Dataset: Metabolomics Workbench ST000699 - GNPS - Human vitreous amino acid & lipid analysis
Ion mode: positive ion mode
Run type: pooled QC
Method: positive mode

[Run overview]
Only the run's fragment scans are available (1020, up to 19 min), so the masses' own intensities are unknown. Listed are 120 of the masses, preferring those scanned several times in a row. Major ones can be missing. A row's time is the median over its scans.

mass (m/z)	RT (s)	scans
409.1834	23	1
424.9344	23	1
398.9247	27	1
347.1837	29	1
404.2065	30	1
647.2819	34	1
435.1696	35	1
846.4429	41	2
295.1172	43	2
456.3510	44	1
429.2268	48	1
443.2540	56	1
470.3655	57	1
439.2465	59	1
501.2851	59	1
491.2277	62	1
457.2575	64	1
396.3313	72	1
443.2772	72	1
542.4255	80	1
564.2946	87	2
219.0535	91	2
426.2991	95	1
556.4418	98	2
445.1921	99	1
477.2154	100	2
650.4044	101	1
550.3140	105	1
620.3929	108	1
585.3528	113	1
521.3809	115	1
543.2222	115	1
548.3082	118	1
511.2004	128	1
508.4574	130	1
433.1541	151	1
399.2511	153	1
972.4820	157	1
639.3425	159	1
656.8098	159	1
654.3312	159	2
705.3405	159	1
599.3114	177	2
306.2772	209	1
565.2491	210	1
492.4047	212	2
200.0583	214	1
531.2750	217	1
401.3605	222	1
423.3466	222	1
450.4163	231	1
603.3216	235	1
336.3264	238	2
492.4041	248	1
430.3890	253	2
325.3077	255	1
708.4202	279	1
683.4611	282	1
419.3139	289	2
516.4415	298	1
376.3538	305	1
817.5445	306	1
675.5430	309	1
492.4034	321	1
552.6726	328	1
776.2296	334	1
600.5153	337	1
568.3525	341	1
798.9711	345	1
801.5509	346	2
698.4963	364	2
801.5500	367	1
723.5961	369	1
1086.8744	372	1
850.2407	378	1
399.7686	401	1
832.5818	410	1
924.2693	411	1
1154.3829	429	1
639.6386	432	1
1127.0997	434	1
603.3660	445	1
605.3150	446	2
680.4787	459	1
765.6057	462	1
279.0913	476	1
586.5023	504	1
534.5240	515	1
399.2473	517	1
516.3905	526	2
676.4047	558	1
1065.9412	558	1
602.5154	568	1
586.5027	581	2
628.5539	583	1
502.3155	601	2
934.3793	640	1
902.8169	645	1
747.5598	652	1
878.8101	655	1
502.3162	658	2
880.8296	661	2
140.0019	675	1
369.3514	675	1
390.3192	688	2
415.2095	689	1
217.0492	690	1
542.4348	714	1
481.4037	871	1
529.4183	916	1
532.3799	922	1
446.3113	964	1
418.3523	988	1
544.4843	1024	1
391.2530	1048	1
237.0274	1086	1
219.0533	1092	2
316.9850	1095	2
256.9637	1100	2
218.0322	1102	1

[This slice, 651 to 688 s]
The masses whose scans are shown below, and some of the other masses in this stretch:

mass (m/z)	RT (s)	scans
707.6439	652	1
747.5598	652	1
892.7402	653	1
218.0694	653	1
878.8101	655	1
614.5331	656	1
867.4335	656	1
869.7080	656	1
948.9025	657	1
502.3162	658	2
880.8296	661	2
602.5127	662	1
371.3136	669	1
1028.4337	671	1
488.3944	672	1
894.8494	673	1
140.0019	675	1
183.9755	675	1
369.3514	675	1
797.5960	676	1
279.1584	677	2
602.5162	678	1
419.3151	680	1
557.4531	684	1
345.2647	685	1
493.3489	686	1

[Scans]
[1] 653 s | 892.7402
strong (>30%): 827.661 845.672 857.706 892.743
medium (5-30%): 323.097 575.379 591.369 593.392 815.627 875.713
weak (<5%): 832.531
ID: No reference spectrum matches. No confident formula. Precursor loses NH3 to 875.713, H2O + NH3 to 857.706.

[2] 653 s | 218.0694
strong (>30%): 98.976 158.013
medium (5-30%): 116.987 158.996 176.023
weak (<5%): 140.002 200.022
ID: Likely calcium adduct ion: CaC7H16NO4+.

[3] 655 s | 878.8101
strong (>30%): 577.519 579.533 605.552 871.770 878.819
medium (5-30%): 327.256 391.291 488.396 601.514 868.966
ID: Tentative composition C55H108NO6+.
Annotated peaks:
- 878.819 C55H108NO6+ precursor
- 605.552 C39H73O4+
- 579.533 C37H71O4+
- 577.519 C37H69O4+
- 488.396 C27H54NO6+

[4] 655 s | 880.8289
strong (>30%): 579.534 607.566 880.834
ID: Likely formula C55H106O6 ([M+NH4]+, ion C55H110NO6+). Class: Glycerolipids.
Annotated peaks:
- 880.834 C55H110NO6+ precursor
- 607.566 C39H75O4+
- 579.534 C37H71O4+

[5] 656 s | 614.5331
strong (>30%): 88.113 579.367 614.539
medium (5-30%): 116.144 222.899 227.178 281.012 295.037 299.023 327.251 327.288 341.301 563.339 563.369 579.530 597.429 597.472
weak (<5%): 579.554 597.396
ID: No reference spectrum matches. No confident formula. Small ions: 116.144 C7H18N+, 88.113 C5H14N+.

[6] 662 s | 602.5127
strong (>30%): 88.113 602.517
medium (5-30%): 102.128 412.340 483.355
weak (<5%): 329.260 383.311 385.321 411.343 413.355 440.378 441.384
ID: Tentative composition C38H68NO4+.
Annotated peaks:
- 602.517 C38H68NO4+ precursor
- 412.340 C24H46NO4+
- 102.128 C6H16N+
- 88.113 C5H14N+

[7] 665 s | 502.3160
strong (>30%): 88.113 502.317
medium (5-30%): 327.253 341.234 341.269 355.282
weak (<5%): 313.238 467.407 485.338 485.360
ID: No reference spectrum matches. Ranked ion formulas (unconfirmed): C29H44NO6+, score 0.43. Small ions: 88.113 C5H14N+.

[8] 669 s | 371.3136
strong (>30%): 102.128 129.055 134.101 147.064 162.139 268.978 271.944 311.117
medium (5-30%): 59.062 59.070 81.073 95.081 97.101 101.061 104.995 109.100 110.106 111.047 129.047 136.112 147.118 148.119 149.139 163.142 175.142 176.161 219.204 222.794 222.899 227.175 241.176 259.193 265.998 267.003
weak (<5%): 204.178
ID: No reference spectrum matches. No confident formula. Small ions: 149.139 C5H17N4O+, 147.118 C11H15+, 136.112 C9H14N+, 102.128 C6H16N+, 97.101 C7H13+.

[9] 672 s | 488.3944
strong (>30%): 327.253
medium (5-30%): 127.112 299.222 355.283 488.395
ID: Tentative composition C27H54NO6+.
Annotated peaks:
- 488.395 C27H54NO6+ precursor
- 355.283 C21H39O4+
- 327.253 C19H35O4+
- 299.222 C17H31O4+
- 127.112 C8H15O+

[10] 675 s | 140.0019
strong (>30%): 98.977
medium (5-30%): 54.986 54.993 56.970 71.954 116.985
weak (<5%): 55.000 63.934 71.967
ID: Likely inorganic or metal-containing ion.

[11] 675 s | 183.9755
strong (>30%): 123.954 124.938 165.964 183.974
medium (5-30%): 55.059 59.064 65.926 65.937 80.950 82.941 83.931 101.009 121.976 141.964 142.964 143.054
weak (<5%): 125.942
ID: Likely inorganic or metal-containing ion.

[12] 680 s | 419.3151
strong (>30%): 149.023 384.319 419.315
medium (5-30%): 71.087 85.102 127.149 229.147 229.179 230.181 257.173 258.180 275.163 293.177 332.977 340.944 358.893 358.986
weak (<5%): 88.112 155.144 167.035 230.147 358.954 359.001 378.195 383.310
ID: Likely formula C26H42O4 ([M+H]+, ion C26H43O4+).

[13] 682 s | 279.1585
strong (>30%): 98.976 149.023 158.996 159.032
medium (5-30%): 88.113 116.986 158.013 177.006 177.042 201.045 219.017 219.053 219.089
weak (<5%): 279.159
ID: Likely calcium adduct ion: CaC10H27N2O4+.

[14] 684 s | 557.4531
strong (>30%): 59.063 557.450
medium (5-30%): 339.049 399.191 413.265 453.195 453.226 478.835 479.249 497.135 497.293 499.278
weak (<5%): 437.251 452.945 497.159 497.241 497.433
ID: The ion is C31H61N2O6+. This ion alone may not settle the call.

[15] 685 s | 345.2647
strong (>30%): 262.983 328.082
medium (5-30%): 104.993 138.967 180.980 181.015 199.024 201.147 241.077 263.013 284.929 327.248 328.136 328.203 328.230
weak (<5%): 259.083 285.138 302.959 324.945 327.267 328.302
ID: Tentative composition C19H37O5+. Much of the strong signal is not assigned to this ion.

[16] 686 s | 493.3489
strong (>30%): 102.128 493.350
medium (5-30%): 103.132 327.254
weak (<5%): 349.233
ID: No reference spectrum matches. Ranked ion formulas (unconfirmed): C24H49N2O8+, score 0.09. Small ions: 102.128 C6H16N+.

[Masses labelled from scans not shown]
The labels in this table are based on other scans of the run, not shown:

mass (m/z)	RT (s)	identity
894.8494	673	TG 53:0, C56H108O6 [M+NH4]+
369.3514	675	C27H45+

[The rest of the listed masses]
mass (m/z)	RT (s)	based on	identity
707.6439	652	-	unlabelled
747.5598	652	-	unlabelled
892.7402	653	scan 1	unlabelled
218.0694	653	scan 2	probably a calcium adduct ion
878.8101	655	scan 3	tentatively C55H108NO6+
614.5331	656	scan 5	unlabelled
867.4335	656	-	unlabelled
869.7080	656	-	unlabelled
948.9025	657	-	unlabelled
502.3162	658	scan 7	unlabelled
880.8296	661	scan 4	probably C55H106O6 [M+NH4]+
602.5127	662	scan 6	tentatively C38H68NO4+
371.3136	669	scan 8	unlabelled
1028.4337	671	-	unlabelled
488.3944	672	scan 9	tentatively C27H54NO6+
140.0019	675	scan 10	probably an inorganic or metal-containing ion
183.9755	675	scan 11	probably an inorganic or metal-containing ion
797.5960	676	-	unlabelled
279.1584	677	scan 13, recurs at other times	probably a calcium adduct ion (perhaps background, or a peak's tail)
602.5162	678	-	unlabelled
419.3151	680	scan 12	probably C26H42O4 [M+H]+
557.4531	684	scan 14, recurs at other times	probably C31H61N2O6+ (perhaps background, or a peak's tail)
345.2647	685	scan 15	tentatively C19H37O5+ (the spectrum may be mixed)
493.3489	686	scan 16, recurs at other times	unlabelled (perhaps background, or a peak's tail)